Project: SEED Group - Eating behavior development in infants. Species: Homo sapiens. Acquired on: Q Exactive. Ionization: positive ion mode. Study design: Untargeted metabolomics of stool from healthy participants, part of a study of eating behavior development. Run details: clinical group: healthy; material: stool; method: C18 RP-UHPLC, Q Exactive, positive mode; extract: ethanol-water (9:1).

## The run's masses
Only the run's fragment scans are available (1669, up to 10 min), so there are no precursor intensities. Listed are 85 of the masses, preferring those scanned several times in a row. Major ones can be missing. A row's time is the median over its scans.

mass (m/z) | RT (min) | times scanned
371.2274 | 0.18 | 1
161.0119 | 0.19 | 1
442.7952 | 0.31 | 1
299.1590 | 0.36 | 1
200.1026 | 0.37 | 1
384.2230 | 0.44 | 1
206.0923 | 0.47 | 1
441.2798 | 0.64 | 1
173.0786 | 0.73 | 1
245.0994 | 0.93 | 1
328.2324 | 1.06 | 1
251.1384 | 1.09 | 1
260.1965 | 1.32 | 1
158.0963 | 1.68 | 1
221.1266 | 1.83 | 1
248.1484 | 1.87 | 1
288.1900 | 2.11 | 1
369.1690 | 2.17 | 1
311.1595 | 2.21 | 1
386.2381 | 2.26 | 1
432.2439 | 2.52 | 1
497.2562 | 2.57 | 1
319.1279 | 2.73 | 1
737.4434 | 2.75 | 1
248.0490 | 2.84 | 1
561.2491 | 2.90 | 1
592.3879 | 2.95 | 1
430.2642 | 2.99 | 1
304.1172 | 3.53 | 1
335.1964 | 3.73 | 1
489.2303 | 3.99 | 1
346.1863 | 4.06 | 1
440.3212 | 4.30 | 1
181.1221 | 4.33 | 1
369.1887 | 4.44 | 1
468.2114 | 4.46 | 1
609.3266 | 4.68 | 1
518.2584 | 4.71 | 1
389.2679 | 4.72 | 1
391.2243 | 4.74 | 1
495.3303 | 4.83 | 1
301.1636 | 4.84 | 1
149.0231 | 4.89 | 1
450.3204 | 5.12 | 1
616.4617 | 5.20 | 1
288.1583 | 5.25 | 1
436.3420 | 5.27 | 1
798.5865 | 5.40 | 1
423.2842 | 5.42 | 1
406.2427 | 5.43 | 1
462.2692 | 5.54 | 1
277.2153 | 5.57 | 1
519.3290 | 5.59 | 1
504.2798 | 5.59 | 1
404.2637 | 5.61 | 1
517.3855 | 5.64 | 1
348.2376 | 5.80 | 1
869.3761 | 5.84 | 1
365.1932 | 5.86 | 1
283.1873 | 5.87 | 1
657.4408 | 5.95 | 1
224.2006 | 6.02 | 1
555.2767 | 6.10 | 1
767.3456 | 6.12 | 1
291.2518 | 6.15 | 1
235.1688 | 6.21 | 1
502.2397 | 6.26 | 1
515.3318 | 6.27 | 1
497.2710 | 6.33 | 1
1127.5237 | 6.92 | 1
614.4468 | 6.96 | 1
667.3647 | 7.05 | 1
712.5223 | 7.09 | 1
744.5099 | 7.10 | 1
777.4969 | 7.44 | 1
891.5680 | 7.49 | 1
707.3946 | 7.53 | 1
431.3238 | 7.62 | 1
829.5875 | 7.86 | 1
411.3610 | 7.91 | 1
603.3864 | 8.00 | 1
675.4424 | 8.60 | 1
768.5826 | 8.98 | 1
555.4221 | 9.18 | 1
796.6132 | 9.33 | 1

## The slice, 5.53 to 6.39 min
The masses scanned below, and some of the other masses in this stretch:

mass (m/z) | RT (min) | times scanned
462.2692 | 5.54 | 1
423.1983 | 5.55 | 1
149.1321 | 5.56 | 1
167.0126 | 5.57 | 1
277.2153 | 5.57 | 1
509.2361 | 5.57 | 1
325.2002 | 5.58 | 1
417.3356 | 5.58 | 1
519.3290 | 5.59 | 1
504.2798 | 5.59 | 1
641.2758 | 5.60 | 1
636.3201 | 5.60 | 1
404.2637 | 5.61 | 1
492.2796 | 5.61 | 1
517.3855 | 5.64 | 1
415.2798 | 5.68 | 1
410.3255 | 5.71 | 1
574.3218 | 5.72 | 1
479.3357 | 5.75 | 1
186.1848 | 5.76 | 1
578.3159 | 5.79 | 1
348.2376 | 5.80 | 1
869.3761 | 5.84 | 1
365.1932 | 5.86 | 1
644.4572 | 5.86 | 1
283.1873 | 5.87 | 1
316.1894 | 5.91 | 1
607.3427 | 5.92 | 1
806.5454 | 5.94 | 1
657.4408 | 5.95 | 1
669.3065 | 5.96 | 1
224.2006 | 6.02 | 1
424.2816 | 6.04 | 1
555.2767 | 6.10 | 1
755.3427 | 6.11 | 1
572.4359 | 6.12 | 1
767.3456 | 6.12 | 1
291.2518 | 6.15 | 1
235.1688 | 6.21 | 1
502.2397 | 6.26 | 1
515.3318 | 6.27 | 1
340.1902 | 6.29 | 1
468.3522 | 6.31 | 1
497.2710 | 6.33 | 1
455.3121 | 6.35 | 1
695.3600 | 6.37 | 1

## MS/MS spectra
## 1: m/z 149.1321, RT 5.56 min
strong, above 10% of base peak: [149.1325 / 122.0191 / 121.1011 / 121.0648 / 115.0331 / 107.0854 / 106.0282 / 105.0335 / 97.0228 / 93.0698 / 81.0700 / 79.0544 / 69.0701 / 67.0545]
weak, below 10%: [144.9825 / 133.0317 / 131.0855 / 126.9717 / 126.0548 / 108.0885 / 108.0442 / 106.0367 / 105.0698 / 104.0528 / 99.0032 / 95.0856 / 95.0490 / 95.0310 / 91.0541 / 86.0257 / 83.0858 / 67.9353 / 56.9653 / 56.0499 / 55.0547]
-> Ion formula C11H17+; adduct and structure open. Confidence 1.00.
Fragment ions:
m/z 149.1325 C11H17+ (precursor)
m/z 121.1011 C9H13+ (C2H4 lost)
m/z 107.0854 C8H11+ (C3H6 lost)
m/z 105.0698 C8H9+ (C3H8 lost)
m/z 93.0698 C7H9+ (C4H8 lost)
m/z 91.0541 C7H7+ (C4H10 lost)
m/z 81.0700 C6H9+ (C5H8 lost)
m/z 79.0544 C6H7+ (C5H10 lost)
m/z 69.0701 C5H9+ (C6H8 lost)
m/z 67.0545 C5H7+ (C6H10 lost)
m/z 55.0547 C4H7+ (C7H10 lost)

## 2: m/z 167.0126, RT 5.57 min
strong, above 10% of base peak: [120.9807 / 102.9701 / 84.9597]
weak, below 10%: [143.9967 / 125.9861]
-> Reads as calcium adduct ion (CaC5H7N2O2+). Confidence 0.89.

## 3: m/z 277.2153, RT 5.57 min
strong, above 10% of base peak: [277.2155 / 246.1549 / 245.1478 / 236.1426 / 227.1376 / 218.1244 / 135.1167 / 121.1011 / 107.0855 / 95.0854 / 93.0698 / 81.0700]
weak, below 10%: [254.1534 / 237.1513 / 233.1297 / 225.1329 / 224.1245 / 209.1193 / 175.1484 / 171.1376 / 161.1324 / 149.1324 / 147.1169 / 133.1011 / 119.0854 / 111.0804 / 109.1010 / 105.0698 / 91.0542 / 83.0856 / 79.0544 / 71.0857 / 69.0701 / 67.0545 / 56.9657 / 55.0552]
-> Ion formula C18H29O2+; adduct and structure open. Much of the strong signal is not assigned to this ion.

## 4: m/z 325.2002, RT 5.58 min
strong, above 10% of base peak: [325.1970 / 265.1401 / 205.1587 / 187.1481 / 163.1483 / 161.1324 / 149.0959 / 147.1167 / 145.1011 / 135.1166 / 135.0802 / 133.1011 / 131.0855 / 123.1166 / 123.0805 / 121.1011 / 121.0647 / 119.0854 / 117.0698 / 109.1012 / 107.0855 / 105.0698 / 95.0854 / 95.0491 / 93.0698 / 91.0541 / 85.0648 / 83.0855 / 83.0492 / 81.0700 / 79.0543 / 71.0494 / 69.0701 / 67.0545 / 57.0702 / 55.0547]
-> Likely formula C18H28O5 ([M+H]+, ion C18H29O5+). A better scan would help confirm this. Confidence 0.74.
Fragment ions:
m/z 325.1970 C18H29O5+ (precursor)
m/z 205.1587 C14H21O+
m/z 187.1481 C14H19+
m/z 163.1483 C12H19+
m/z 161.1324 C12H17+
m/z 149.0959 C10H13O+
m/z 147.1167 C11H15+
m/z 145.1011 C11H13+
m/z 135.1166 C10H15+
m/z 135.0802 C9H11O+
m/z 131.0855 C10H11+
m/z 123.1166 C9H15+
m/z 123.0805 C8H11O+
m/z 121.1011 C9H13+
m/z 121.0647 C8H9O+
m/z 119.0854 C9H11+
m/z 117.0698 C9H9+
m/z 109.1012 C8H13+
m/z 107.0855 C8H11+
m/z 105.0698 C8H9+
m/z 95.0854 C7H11+
m/z 95.0491 C6H7O+
m/z 93.0698 C7H9+
m/z 91.0541 C7H7+
m/z 85.0648 C5H9O+
m/z 83.0855 C6H11+
m/z 83.0492 C5H7O+
m/z 81.0700 C6H9+
m/z 79.0543 C6H7+
m/z 71.0494 C4H7O+
m/z 69.0701 C5H9+
m/z 67.0545 C5H7+
m/z 57.0702 C4H9+
m/z 55.0547 C4H7+

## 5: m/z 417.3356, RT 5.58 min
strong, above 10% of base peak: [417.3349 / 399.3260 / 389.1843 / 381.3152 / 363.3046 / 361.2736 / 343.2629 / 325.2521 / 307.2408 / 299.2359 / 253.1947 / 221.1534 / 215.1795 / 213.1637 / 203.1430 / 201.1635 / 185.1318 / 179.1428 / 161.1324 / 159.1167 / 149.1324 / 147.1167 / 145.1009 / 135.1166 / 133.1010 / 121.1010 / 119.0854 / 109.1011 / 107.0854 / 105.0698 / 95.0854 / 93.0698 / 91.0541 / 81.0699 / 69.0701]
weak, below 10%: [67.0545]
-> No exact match. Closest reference: Panaxatriol, CC1(C)CCCC(C)(C2CCC3(C)C2C(O)CC2C4(C)CCC(O)C(C)(C)C4C(O)CC23C)O1 ([M+H-H2O]+ 459.3833), shifted by -42.0470 (-C3H6). That gives C27H45O3+. The link is tentative.
Fragment ions:
m/z 417.3349 C27H45O3+ (precursor)
m/z 399.3260 C27H43O2+ (H2O lost)
m/z 381.3152 C27H41O+ (2 H2O lost)
m/z 363.3046 C27H39+ (3 H2O lost)
m/z 215.1795 C16H23+
m/z 201.1635 C15H21+
m/z 185.1318 C14H17+
m/z 179.1428 C12H19O+
m/z 161.1324 C12H17+
m/z 159.1167 C12H15+
m/z 149.1324 C11H17+
m/z 147.1167 C11H15+
m/z 145.1009 C11H13+
m/z 135.1166 C10H15+
m/z 121.1010 C9H13+
m/z 119.0854 C9H11+
m/z 109.1011 C8H13+
m/z 107.0854 C8H11+
m/z 105.0698 C8H9+
m/z 95.0854 C7H11+
m/z 93.0698 C7H9+
m/z 91.0541 C7H7+
m/z 81.0699 C6H9+
m/z 69.0701 C5H9+
m/z 67.0545 C5H7+

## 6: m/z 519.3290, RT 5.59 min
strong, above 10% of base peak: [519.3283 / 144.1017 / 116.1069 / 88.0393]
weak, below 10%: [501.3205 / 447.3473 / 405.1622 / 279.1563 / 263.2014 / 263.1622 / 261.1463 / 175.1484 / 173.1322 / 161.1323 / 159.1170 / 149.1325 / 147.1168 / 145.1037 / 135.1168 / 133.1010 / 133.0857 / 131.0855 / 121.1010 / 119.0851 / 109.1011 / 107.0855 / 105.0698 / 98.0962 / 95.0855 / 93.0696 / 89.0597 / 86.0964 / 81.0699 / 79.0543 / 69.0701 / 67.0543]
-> Neutral losses: H2O to 501.3205. Fragments with one fitting formula: 173.1322 C13H17+, 161.1323 C12H17+, 159.1170 C12H15+, 149.1325 C11H17+, 147.1168 C11H15+, 135.1168 C10H15+, 131.0855 C10H11+, 121.1010 C9H13+, 119.0851 C9H11+, 109.1011 C8H13+, 107.0855 C8H11+, 105.0698 C8H9+, 98.0962 C6H12N+, 95.0855 C7H11+, 93.0696 C7H9+, 89.0597 C4H9O2+, 88.0393 C3H6NO2+, 86.0964 C5H12N+, 81.0699 C6H9+, 79.0543 C6H7+, 69.0701 C5H9+, 67.0543 C5H7+. Tentative formulas, best first: C25H47N2O9+, score 0.10. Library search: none.

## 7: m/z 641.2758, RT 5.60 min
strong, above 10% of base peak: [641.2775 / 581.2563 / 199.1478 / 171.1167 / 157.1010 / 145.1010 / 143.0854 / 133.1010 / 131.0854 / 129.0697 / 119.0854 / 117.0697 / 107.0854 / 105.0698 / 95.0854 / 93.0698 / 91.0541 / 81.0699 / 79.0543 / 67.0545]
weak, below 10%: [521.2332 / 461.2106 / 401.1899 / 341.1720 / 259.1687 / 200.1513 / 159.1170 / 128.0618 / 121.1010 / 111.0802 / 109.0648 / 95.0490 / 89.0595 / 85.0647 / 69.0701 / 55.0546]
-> Neutral losses: C2H4O2 to 581.2563. Fragments with one fitting formula: 171.1167 C13H15+, 157.1010 C12H13+, 145.1010 C11H13+, 143.0854 C11H11+, 131.0854 C10H11+, 129.0697 C10H9+, 121.1010 C9H13+, 119.0854 C9H11+, 117.0697 C9H9+, 107.0854 C8H11+, 105.0698 C8H9+, 95.0854 C7H11+, 93.0698 C7H9+, 91.0541 C7H7+, 81.0699 C6H9+, 79.0543 C6H7+, 69.0701 C5H9+, 67.0545 C5H7+. Tentative formulas, best first: C26H45N2O16+, score 0.29; C31H45O14+, score 0.11. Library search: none.

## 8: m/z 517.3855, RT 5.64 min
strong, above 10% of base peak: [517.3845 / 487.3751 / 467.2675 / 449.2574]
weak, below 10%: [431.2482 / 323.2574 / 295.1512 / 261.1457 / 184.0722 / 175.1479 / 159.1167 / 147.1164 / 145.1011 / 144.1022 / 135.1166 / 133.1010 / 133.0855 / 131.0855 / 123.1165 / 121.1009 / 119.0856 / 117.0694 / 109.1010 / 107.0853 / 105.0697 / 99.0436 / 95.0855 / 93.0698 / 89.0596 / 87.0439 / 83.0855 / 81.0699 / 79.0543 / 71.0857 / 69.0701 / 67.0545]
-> Neutral losses: CH2O to 487.3751. Fragments with one fitting formula: 159.1167 C12H15+, 147.1164 C11H15+, 145.1011 C11H13+, 144.1022 C7H14NO2+, 135.1166 C10H15+, 131.0855 C10H11+, 123.1165 C9H15+, 121.1009 C9H13+, 119.0856 C9H11+, 117.0694 C9H9+, 109.1010 C8H13+, 107.0853 C8H11+, 105.0697 C8H9+, 95.0855 C7H11+, 93.0698 C7H9+, 89.0596 C4H9O2+, 87.0439 C4H7O2+, 83.0855 C6H11+, 81.0699 C6H9+, 79.0543 C6H7+, 71.0857 C5H11+, 69.0701 C5H9+, 67.0545 C5H7+. Formula: undetermined. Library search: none.

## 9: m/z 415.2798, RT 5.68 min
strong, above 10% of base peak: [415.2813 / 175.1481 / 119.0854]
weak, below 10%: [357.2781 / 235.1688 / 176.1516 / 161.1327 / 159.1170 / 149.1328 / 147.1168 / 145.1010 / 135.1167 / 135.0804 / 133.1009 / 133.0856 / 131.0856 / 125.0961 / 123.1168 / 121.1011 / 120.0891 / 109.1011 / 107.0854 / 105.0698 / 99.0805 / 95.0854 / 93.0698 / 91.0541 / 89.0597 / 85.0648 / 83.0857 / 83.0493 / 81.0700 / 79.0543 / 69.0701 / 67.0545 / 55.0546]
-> Ion formula C24H40NaO4+; adduct and structure open. Confidence 0.97.
Fragment ions:
m/z 415.2813 C24H40NaO4+ (precursor)
m/z 235.1688 C15H23O2+
m/z 175.1481 C13H19+
m/z 161.1327 C12H17+
m/z 159.1170 C12H15+
m/z 149.1328 C11H17+
m/z 147.1168 C11H15+
m/z 145.1010 C11H13+
m/z 135.1167 C10H15+
m/z 135.0804 C9H11O+
m/z 131.0856 C10H11+
m/z 125.0961 C8H13O+
m/z 123.1168 C9H15+
m/z 121.1011 C9H13+
m/z 119.0854 C9H11+
m/z 109.1011 C8H13+
m/z 107.0854 C8H11+
m/z 105.0698 C8H9+
m/z 99.0805 C6H11O+
m/z 95.0854 C7H11+
m/z 93.0698 C7H9+
m/z 91.0541 C7H7+
m/z 85.0648 C5H9O+
m/z 83.0857 C6H11+
m/z 83.0493 C5H7O+
m/z 81.0700 C6H9+
m/z 79.0543 C6H7+
m/z 69.0701 C5H9+
m/z 67.0545 C5H7+
m/z 55.0546 C4H7+

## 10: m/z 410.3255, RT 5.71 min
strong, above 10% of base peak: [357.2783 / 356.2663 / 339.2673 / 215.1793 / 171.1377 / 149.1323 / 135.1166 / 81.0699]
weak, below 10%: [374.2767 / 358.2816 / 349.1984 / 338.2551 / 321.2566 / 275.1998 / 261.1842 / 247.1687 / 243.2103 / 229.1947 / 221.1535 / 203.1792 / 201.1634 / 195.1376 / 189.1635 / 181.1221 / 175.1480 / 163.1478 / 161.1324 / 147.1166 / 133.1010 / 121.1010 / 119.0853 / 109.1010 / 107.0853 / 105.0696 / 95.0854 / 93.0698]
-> ChenoDeoxyCholic acid, CC(CCC(=O)O)C1CCC2C3C(O)CC4CC(O)CCC4(C)C3CCC12C or a close isomer (C24H40O4, [M+NH4]+). Confidence 0.93.
Fragment ions:
m/z 357.2783 C24H37O2+ (2 H2O + NH3 lost)
m/z 339.2673 C24H35O+
m/z 321.2566 C24H33+
m/z 221.1535 C14H21O2+
m/z 215.1793 C16H23+
m/z 201.1634 C15H21+
m/z 195.1376 C12H19O2+
m/z 189.1635 C14H21+
m/z 175.1480 C13H19+
m/z 171.1377 C10H19O2+
m/z 163.1478 C12H19+
m/z 161.1324 C12H17+
m/z 149.1323 C11H17+
m/z 147.1166 C11H15+
m/z 135.1166 C10H15+
m/z 121.1010 C9H13+
m/z 119.0853 C9H11+
m/z 109.1010 C8H13+
m/z 107.0853 C8H11+
m/z 95.0854 C7H11+
m/z 93.0698 C7H9+
m/z 81.0699 C6H9+

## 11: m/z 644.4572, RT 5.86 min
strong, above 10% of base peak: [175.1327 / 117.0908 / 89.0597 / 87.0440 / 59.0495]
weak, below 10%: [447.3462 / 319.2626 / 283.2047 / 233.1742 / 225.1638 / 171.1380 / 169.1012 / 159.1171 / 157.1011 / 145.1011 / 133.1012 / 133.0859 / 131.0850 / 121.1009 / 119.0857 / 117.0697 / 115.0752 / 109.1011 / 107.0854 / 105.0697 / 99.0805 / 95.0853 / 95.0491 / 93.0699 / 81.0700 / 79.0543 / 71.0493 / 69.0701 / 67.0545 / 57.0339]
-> Likely formula C31H62O12 ([M+NH4]+, ion C31H66NO12+). Confidence 0.93.
Fragment ions:
m/z 233.1742 C12H25O4+
m/z 175.1327 C9H19O3+
m/z 117.0908 C6H13O2+
m/z 115.0752 C6H11O2+
m/z 95.0853 C7H11+
m/z 89.0597 C4H9O2+
m/z 87.0440 C4H7O2+
m/z 81.0700 C6H9+
m/z 59.0495 C3H7O+
m/z 57.0339 C3H5O+

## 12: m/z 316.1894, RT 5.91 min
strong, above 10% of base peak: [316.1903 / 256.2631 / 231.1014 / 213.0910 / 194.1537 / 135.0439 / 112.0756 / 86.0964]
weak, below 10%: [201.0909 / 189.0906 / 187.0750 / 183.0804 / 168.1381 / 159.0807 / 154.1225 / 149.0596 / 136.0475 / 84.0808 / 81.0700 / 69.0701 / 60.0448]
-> Level 3: C19H25NO3 | [M+H]+ | piperettine or isomer | O=C(CCCCC=Cc1ccc2c(c1)OCO2)N1CCCCC1.
Fragment ions:
m/z 316.1903 C19H26NO3+ (precursor)
m/z 231.1014 C14H15O3+ (C5H11N lost)
m/z 213.0910 C14H13O2+
m/z 194.1537 C12H20NO+
m/z 189.0906 C12H13O2+
m/z 187.0750 C12H11O2+
m/z 135.0439 C8H7O2+
m/z 112.0756 C6H10NO+
m/z 86.0964 C5H12N+
m/z 84.0808 C5H10N+
m/z 81.0700 C6H9+

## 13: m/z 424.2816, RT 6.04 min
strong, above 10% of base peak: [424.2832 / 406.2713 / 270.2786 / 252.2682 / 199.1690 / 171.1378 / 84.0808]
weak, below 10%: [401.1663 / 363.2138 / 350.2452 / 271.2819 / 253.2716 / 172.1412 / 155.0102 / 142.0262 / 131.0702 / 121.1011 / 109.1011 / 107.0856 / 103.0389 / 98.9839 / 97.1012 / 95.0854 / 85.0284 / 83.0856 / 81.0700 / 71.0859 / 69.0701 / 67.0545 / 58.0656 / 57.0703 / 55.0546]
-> Likely formula C20H42NO6P ([M+H]+, ion C20H43NO6P+). Confidence 0.84. Class: Glycerophospholipids.
Fragment ions:
m/z 424.2832 C20H43NO6P+ (precursor)
m/z 406.2713 C20H41NO5P+ (H2O lost)
m/z 350.2452 C17H37NO4P+ (C3H6O2 lost)
m/z 270.2786 C17H36NO+
m/z 252.2682 C17H34N+
m/z 199.1690 C12H23O2+
m/z 171.1378 C10H19O2+
m/z 155.0102 C3H8O5P+
m/z 131.0702 C6H11O3+
m/z 103.0389 C4H7O3+
m/z 95.0854 C7H11+
m/z 84.0808 C5H10N+
m/z 81.0700 C6H9+
m/z 69.0701 C5H9+
m/z 57.0703 C4H9+

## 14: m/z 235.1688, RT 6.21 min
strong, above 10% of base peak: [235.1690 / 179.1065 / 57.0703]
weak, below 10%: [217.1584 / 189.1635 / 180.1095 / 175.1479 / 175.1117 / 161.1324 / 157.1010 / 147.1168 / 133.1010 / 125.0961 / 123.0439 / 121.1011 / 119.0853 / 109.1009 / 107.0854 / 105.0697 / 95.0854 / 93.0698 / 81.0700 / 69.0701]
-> Ion formula C15H23O2+; adduct and structure open. Confidence 1.00.
Fragment ions:
m/z 235.1690 C15H23O2+ (precursor)
m/z 217.1584 C15H21O+ (H2O lost)
m/z 189.1635 C14H21+ (CH2O2 lost)
m/z 179.1065 C11H15O2+ (C4H8 lost)
m/z 175.1479 C13H19+ (C2H4O2 lost)
m/z 147.1168 C11H15+ (C4H8O2 lost)
m/z 123.0439 C7H7O2+
m/z 121.1011 C9H13+
m/z 119.0853 C9H11+
m/z 107.0854 C8H11+
m/z 95.0854 C7H11+
m/z 93.0698 C7H9+
m/z 69.0701 C5H9+
m/z 57.0703 C4H9+

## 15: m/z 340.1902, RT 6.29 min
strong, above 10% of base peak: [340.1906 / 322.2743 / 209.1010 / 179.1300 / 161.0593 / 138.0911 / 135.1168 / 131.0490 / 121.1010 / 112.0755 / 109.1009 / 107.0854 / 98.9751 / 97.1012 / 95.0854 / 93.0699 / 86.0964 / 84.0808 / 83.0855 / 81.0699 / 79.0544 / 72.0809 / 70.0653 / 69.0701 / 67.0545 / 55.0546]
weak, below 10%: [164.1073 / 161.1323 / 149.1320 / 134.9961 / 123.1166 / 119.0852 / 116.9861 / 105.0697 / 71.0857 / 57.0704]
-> Ion formula C21H26NO3+; adduct and structure open. Confidence 0.99. Class: Benzodioxoles.
Fragment ions:
m/z 340.1906 C21H26NO3+ (precursor)
m/z 179.1300 C11H17NO+•
m/z 164.1073 C10H14NO+
m/z 161.1323 C12H17+
m/z 161.0593 C10H9O2+
m/z 149.1320 C11H17+
m/z 138.0911 C8H12NO+
m/z 135.1168 C10H15+
m/z 131.0490 C9H7O+
m/z 123.1166 C9H15+
m/z 121.1010 C9H13+
m/z 119.0852 C9H11+
m/z 112.0755 C6H10NO+
m/z 109.1009 C8H13+
m/z 107.0854 C8H11+
m/z 105.0697 C8H9+
m/z 97.1012 C7H13+
m/z 95.0854 C7H11+
m/z 93.0699 C7H9+
m/z 86.0964 C5H12N+
m/z 84.0808 C5H10N+
m/z 83.0855 C6H11+
m/z 81.0699 C6H9+
m/z 79.0544 C6H7+
m/z 72.0809 C4H10N+
m/z 71.0857 C5H11+
m/z 70.0653 C4H8N+
m/z 69.0701 C5H9+
m/z 67.0545 C5H7+
m/z 57.0704 C4H9+
m/z 55.0546 C4H7+

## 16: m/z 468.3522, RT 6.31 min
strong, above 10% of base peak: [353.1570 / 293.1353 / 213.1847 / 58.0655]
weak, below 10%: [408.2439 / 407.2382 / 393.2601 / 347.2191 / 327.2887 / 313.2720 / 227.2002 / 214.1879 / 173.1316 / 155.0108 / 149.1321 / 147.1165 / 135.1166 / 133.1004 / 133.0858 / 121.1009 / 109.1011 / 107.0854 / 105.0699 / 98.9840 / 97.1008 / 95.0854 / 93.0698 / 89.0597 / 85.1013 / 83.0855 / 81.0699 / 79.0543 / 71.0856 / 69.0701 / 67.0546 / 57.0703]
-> Ion formula C23H50NO8+; adduct and structure open. Confidence 0.99. Class: Fatty Acyls.
Fragment ions:
m/z 327.2887 C20H39O3+
m/z 227.2002 C14H27O2+
m/z 213.1847 C13H25O2+
m/z 149.1321 C11H17+
m/z 135.1166 C10H15+
m/z 109.1011 C8H13+
m/z 107.0854 C8H11+
m/z 95.0854 C7H11+
m/z 89.0597 C4H9O2+
m/z 81.0699 C6H9+
m/z 71.0856 C5H11+
m/z 57.0703 C4H9+

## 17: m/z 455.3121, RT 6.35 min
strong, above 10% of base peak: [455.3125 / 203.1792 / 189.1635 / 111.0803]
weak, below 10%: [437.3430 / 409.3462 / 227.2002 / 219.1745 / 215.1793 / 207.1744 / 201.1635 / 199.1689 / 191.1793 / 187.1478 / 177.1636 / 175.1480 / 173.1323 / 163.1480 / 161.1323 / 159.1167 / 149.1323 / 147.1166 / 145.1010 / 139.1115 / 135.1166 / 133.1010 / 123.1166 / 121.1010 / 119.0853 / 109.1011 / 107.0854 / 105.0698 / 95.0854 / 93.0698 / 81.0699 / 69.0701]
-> Best ion formula, uncertain: C27H44NaO4+. This ion alone may not settle the call. Confidence 0.88.
Fragment ions:
m/z 455.3125 C27H44NaO4+ (precursor)
m/z 227.2002 C14H27O2+
m/z 219.1745 C15H23O+
m/z 215.1793 C16H23+
m/z 207.1744 C14H23O+
m/z 203.1792 C15H23+
m/z 201.1635 C15H21+
m/z 199.1689 C12H23O2+
m/z 191.1793 C14H23+
m/z 189.1635 C14H21+
m/z 187.1478 C14H19+
m/z 177.1636 C13H21+
m/z 175.1480 C13H19+
m/z 173.1323 C13H17+
m/z 163.1480 C12H19+
m/z 161.1323 C12H17+
m/z 159.1167 C12H15+
m/z 149.1323 C11H17+
m/z 147.1166 C11H15+
m/z 145.1010 C11H13+
m/z 139.1115 C9H15O+
m/z 135.1166 C10H15+
m/z 123.1166 C9H15+
m/z 121.1010 C9H13+
m/z 119.0853 C9H11+
m/z 111.0803 C7H11O+
m/z 109.1011 C8H13+
m/z 107.0854 C8H11+
m/z 105.0698 C8H9+
m/z 95.0854 C7H11+
m/z 93.0698 C7H9+
m/z 81.0699 C6H9+
m/z 69.0701 C5H9+

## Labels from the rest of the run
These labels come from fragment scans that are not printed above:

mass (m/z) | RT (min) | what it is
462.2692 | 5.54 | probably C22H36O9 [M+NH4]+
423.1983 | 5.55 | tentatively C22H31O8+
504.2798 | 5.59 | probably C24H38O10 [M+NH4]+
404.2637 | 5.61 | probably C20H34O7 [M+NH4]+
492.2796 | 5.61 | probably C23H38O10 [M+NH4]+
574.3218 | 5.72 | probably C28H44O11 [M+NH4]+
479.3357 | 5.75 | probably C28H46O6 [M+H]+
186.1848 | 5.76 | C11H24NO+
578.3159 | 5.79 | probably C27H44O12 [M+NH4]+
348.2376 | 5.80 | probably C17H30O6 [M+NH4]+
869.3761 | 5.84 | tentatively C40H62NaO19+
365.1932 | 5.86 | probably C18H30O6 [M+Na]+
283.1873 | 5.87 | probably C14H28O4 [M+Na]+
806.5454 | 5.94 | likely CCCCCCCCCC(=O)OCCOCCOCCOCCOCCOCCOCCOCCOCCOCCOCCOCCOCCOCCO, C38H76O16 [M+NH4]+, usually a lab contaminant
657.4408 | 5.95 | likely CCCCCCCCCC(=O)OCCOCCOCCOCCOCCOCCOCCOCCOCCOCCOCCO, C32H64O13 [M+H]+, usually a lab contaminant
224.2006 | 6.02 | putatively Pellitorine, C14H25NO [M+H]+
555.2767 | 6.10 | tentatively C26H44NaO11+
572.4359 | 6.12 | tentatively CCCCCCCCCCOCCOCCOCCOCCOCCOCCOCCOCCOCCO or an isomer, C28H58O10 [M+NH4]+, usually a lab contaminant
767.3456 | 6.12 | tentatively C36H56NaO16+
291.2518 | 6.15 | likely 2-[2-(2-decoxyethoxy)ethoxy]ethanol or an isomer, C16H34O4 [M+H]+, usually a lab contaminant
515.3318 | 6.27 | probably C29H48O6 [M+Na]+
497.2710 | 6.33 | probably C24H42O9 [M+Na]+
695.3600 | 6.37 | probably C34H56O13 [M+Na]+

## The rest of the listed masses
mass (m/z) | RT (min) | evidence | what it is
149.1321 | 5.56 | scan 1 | C11H17+
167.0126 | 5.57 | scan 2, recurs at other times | probably a calcium adduct ion (perhaps background, or a peak's tail)
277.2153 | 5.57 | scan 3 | probably C18H29O2+ (the spectrum may be mixed)
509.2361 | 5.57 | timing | probably [M+Na]+ of the molecule that gives 504.2798 (C24H38O10)
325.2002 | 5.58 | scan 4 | probably C18H28O5 [M+H]+
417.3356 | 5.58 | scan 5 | C27H45O3+
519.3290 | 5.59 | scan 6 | unknown
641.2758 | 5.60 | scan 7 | unknown
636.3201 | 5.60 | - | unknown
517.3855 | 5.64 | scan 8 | unknown
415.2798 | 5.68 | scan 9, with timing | probably [M+Na]+ of the molecule that gives 410.3255 (ChenoDeoxyCholic acid or an isomer)
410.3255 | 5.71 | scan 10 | ChenoDeoxyCholic acid or an isomer, C24H40O4 [M+NH4]+
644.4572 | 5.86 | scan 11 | probably C31H62O12 [M+NH4]+
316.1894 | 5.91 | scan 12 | tentatively piperettine or an isomer, C19H25NO3 [M+H]+
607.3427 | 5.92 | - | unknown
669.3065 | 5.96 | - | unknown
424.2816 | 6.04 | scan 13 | probably C20H42NO6P [M+H]+
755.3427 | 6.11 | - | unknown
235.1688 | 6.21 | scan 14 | C15H23O2+
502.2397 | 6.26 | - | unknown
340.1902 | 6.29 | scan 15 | C21H26NO3+
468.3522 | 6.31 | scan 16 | C23H50NO8+
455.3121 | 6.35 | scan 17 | tentatively C27H44NaO4+

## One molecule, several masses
- At 5.59 min, 2 masses probably come from one molecule, C24H38O10: 504.2798 [M+NH4]+ and 509.2361 [M+Na]+.
- At 5.71 min, 2 masses probably come from one molecule, ChenoDeoxyCholic acid or an isomer (C24H40O4): 410.3255 [M+NH4]+ and 415.2798 [M+Na]+.